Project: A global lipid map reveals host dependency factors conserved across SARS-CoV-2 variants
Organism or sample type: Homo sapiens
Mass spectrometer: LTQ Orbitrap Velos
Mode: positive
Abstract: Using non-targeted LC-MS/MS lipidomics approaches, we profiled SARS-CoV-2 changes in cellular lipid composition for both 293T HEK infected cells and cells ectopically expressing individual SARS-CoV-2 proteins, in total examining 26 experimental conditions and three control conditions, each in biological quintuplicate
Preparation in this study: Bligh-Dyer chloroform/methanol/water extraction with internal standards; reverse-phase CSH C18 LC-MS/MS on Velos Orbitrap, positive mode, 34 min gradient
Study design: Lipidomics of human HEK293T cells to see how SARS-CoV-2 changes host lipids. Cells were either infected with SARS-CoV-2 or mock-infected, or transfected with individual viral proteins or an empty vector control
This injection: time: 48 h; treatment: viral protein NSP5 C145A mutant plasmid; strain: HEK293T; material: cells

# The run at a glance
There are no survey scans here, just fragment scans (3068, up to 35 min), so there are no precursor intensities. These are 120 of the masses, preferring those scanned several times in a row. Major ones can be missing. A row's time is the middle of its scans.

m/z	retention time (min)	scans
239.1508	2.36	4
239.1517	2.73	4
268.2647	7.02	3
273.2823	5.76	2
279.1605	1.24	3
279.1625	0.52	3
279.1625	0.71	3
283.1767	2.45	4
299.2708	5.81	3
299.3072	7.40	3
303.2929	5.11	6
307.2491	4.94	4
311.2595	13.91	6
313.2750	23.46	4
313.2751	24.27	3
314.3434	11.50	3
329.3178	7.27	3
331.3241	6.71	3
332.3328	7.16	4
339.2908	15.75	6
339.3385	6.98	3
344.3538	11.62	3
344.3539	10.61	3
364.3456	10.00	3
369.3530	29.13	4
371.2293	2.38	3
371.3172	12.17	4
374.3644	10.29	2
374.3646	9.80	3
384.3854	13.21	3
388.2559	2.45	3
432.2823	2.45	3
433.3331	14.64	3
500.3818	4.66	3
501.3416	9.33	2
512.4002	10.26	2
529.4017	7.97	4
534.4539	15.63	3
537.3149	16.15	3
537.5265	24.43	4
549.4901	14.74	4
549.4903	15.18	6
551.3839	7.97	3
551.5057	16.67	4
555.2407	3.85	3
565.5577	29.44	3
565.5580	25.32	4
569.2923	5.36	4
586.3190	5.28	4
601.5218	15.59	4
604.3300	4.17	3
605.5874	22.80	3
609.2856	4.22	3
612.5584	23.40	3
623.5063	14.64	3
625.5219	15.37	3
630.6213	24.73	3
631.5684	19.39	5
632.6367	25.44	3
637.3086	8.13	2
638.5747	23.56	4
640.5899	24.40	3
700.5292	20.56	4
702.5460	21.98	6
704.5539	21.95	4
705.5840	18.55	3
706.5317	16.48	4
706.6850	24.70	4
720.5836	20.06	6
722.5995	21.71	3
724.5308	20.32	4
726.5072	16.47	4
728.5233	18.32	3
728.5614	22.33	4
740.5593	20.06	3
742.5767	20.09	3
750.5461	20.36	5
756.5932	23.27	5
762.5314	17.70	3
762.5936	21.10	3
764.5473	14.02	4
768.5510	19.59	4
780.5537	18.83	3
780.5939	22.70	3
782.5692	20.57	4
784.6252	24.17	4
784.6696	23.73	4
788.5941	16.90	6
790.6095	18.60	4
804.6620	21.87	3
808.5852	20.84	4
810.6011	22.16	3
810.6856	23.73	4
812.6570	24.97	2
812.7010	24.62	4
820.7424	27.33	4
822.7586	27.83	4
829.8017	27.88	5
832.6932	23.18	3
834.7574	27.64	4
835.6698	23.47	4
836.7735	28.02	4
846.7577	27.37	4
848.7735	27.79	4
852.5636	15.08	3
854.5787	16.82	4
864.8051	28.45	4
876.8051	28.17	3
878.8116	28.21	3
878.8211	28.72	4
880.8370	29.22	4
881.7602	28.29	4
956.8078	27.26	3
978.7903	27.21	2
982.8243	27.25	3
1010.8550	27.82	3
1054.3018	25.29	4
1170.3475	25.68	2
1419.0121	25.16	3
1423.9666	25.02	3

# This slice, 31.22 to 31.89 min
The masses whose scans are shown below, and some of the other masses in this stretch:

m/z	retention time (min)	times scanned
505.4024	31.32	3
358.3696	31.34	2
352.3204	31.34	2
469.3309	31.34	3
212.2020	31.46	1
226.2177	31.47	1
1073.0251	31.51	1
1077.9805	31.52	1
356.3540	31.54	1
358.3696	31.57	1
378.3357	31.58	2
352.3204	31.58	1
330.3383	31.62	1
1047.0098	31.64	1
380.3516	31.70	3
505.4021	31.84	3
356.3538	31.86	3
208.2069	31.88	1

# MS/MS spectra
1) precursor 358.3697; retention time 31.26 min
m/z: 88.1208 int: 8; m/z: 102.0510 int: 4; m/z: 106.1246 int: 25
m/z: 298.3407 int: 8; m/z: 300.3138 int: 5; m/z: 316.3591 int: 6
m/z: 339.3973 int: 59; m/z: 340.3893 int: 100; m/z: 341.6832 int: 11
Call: Ion formula probably C22H48NO2+. Much of the strong signal is not assigned to this ion.

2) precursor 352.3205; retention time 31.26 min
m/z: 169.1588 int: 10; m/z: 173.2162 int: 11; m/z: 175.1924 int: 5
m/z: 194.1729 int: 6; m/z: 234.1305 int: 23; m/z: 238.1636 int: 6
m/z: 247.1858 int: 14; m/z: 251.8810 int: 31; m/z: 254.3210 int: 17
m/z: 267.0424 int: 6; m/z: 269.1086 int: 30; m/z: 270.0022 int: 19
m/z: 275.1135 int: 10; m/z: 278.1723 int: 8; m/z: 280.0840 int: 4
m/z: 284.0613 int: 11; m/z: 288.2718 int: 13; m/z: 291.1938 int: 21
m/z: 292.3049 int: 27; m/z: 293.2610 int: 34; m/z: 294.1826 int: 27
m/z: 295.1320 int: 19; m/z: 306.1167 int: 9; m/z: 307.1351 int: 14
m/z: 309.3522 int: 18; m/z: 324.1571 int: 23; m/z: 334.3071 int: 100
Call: Composition C20H43NNaO2+; not identified further. Another ion of the same compound would help confirm this. Much of the strong signal is not assigned to this ion.

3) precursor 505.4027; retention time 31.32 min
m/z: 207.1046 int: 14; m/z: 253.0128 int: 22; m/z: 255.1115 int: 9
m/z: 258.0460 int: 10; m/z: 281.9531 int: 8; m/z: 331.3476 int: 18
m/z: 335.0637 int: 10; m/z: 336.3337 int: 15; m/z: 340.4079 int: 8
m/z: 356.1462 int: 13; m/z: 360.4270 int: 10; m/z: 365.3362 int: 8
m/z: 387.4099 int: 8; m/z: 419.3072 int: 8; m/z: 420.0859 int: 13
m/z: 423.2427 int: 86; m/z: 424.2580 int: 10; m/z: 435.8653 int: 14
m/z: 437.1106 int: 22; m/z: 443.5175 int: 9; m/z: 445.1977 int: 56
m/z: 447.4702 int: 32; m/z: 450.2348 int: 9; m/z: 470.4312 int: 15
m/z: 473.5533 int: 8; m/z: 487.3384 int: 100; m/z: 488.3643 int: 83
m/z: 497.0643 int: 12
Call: Ion formula probably C30H53N2O4+. A better scan would help confirm this. Much of the strong signal is not assigned to this ion.

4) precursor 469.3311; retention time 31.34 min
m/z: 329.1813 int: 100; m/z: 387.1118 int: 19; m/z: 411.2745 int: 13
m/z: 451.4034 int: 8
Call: Ion formula probably C28H46NaO4+. A better scan would help confirm this. Much of the strong signal is not assigned to this ion.

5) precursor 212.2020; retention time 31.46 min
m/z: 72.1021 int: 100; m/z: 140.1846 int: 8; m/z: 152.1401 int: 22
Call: Ion formula probably C13H26NO+. A better scan would help confirm this. Much of the strong signal is not assigned to this ion.

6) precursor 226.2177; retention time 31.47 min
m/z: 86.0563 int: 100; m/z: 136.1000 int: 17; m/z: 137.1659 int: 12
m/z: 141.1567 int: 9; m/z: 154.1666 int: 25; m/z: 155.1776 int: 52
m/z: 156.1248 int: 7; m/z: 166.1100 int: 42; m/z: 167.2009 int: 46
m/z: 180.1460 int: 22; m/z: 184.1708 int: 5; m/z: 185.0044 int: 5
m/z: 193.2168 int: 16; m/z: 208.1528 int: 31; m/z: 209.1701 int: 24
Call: Ion formula probably C14H28NO+. A better scan would help confirm this. Much of the strong signal is not assigned to this ion.

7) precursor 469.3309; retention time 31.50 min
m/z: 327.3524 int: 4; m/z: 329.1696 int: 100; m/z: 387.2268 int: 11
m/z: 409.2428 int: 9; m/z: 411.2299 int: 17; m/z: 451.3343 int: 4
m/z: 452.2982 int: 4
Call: Ion formula probably C28H46NaO4+. A better scan would help confirm this.

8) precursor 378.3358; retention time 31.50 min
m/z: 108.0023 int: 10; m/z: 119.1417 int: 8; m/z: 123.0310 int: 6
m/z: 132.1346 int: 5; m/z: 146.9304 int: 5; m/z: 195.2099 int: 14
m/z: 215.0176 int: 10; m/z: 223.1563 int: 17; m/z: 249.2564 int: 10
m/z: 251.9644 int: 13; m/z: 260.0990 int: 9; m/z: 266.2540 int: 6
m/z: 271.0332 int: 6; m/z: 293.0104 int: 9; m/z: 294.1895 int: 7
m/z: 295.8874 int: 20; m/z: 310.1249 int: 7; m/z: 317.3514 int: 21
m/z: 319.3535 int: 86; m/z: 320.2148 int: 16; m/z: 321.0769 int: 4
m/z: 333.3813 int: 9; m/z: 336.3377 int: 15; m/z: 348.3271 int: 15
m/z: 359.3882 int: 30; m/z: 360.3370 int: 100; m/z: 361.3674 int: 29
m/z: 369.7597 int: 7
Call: Composition C22H45NNaO2+; not identified further. Another ion of the same compound would help confirm this. Much of the strong signal is not assigned to this ion.

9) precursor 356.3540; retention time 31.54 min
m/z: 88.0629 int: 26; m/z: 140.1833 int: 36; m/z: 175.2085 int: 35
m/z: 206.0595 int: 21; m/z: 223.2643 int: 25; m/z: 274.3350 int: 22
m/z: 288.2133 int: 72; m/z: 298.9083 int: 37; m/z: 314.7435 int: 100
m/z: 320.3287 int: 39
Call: Ion formula probably C22H46NO2+.

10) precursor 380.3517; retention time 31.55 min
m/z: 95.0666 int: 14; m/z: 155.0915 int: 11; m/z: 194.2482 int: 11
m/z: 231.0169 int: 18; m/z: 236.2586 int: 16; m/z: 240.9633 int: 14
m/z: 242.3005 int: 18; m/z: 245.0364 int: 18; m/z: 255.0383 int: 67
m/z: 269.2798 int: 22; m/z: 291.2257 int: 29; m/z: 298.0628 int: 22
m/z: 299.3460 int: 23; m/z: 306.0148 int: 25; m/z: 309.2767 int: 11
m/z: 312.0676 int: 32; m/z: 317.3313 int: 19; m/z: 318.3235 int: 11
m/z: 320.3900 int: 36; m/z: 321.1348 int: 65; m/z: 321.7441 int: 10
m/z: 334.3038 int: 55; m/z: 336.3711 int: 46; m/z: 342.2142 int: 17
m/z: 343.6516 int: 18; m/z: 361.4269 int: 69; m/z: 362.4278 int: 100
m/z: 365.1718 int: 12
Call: Composition C22H47NNaO2+; not identified further. Another ion of the same compound would help confirm this. Much of the strong signal is not assigned to this ion.

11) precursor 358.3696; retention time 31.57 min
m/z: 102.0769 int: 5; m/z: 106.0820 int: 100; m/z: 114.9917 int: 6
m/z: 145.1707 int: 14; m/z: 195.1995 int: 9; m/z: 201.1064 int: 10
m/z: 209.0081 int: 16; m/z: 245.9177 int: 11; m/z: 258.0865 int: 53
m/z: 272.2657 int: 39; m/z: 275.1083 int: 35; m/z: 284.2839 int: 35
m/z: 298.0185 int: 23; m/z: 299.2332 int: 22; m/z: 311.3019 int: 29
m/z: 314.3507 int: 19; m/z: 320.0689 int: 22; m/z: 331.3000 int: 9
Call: Ion formula probably C22H48NO2+.

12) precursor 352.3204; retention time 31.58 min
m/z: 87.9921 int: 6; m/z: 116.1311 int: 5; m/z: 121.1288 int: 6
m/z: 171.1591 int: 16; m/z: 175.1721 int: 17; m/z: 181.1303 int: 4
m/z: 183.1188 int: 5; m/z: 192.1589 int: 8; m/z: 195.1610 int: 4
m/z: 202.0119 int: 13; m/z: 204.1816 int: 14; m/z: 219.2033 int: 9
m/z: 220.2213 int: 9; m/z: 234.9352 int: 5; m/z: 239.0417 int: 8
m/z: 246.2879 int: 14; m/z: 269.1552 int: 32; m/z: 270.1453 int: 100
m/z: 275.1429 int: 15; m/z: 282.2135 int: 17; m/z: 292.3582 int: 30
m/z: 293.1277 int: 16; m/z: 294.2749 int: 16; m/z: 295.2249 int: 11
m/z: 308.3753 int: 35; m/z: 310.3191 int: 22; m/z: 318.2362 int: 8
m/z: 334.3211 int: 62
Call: Ion formula probably C20H43NNaO2+. Another ion of the same compound would help confirm this. Much of the strong signal is not assigned to this ion.

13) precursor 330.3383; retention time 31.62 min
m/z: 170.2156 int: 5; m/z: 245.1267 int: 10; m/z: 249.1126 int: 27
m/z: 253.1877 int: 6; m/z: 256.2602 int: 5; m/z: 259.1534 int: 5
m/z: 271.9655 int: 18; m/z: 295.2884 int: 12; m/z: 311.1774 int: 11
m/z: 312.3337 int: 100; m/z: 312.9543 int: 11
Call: Ion formula probably C20H44NO2+. A better scan would help confirm this. Much of the strong signal is not assigned to this ion.

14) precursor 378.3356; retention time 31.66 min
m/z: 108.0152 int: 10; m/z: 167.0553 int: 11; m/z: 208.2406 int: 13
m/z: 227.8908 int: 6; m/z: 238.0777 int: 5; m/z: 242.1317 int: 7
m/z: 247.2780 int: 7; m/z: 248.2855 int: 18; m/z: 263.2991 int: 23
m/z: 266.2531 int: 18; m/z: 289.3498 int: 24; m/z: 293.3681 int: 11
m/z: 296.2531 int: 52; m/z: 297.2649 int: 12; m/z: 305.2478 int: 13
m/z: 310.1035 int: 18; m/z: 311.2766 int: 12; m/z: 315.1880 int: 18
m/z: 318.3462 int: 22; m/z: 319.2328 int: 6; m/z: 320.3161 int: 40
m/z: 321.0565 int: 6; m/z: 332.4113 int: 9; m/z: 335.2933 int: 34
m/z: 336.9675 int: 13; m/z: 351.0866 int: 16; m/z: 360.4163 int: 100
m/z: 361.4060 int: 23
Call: Composition C22H45NNaO2+; not identified further. Another ion of the same compound would help confirm this. Much of the strong signal is not assigned to this ion.

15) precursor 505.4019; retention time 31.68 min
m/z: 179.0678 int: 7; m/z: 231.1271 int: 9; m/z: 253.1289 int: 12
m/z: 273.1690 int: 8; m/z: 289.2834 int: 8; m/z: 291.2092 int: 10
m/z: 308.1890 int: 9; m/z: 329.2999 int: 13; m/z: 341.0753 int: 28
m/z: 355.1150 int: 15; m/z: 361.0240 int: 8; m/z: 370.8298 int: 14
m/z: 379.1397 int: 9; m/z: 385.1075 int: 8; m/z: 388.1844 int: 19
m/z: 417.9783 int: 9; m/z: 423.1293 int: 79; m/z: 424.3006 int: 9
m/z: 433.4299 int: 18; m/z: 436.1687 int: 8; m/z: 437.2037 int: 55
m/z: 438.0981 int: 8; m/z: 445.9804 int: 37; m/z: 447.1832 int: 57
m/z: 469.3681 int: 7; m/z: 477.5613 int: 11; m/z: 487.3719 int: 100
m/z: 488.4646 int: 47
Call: Ion formula probably C30H53N2O4+. A better scan would help confirm this. Much of the strong signal is not assigned to this ion.

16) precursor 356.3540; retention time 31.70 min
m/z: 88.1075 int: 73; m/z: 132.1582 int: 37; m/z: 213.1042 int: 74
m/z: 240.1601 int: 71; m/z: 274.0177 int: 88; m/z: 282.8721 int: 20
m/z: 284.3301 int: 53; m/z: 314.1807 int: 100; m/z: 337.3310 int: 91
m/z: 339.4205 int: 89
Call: Ion formula probably C22H46NO2+.

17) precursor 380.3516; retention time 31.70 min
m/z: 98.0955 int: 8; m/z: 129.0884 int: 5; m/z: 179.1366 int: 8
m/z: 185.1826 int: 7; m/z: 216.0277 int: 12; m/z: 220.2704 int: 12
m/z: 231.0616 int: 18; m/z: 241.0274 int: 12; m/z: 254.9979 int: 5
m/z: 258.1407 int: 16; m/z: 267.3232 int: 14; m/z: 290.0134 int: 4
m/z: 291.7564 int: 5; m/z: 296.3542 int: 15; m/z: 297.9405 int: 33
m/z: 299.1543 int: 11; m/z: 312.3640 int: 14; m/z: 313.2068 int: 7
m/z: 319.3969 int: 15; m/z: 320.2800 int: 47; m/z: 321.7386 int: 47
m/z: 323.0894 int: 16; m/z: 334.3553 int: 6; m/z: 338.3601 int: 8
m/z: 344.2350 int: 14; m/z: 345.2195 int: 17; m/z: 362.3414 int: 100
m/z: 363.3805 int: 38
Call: Ion formula probably C22H47NNaO2+. Another ion of the same compound would help confirm this.

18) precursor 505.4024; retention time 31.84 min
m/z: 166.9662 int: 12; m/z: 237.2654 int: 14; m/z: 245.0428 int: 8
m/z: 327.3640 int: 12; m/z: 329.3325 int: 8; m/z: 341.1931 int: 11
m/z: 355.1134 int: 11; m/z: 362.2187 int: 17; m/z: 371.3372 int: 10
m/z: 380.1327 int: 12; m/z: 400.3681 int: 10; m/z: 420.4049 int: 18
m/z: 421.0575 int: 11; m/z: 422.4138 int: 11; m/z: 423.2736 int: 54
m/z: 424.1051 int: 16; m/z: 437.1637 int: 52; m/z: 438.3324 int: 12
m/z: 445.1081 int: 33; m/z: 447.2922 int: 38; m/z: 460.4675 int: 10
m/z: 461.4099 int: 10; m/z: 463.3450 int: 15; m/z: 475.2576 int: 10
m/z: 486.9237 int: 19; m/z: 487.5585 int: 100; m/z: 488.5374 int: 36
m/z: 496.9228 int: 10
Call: Ion formula probably C30H53N2O4+. A better scan would help confirm this. Much of the strong signal is not assigned to this ion.

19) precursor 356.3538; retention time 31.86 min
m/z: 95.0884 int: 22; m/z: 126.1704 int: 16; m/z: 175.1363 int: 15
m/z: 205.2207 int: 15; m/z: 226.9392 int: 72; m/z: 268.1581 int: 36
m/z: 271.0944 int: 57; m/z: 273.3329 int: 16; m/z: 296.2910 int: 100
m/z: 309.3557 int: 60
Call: Ion formula probably C22H46NO2+. Much of the strong signal is not assigned to this ion.

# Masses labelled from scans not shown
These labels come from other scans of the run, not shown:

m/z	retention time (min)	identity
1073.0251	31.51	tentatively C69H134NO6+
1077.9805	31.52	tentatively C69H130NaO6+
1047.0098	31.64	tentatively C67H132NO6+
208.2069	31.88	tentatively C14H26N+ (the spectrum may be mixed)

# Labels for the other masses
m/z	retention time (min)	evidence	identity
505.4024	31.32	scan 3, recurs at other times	tentatively C30H53N2O4+ (the spectrum may be mixed) (perhaps background, or a peak's tail)
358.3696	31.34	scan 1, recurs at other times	tentatively C22H48NO2+ (the spectrum may be mixed) (perhaps background, or a peak's tail)
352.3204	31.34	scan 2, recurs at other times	probably C20H43NNaO2+ (the spectrum may be mixed) (perhaps background, or a peak's tail)
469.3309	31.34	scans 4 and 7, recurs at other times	tentatively C28H46NaO4+ (the spectrum may be mixed) (perhaps background, or a peak's tail)
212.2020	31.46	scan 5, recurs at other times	tentatively C13H26NO+ (the spectrum may be mixed) (perhaps background, or a peak's tail)
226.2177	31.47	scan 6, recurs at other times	tentatively C14H28NO+ (the spectrum may be mixed) (perhaps background, or a peak's tail)
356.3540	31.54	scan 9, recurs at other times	tentatively C22H46NO2+ (perhaps background, or a peak's tail)
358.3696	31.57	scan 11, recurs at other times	tentatively C22H48NO2+ (perhaps background, or a peak's tail)
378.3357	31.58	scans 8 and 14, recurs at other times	probably C22H45NNaO2+ (the spectrum may be mixed) (perhaps background, or a peak's tail)
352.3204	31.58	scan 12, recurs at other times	tentatively C20H43NNaO2+ (the spectrum may be mixed) (perhaps background, or a peak's tail)
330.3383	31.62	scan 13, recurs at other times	tentatively C20H44NO2+ (the spectrum may be mixed) (perhaps background, or a peak's tail)
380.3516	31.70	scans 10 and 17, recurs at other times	probably C22H47NNaO2+ (the spectrum may be mixed) (perhaps background, or a peak's tail)
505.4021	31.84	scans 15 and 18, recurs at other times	tentatively C30H53N2O4+ (the spectrum may be mixed) (perhaps background, or a peak's tail)
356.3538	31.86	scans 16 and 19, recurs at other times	tentatively C22H46NO2+ (perhaps background, or a peak's tail)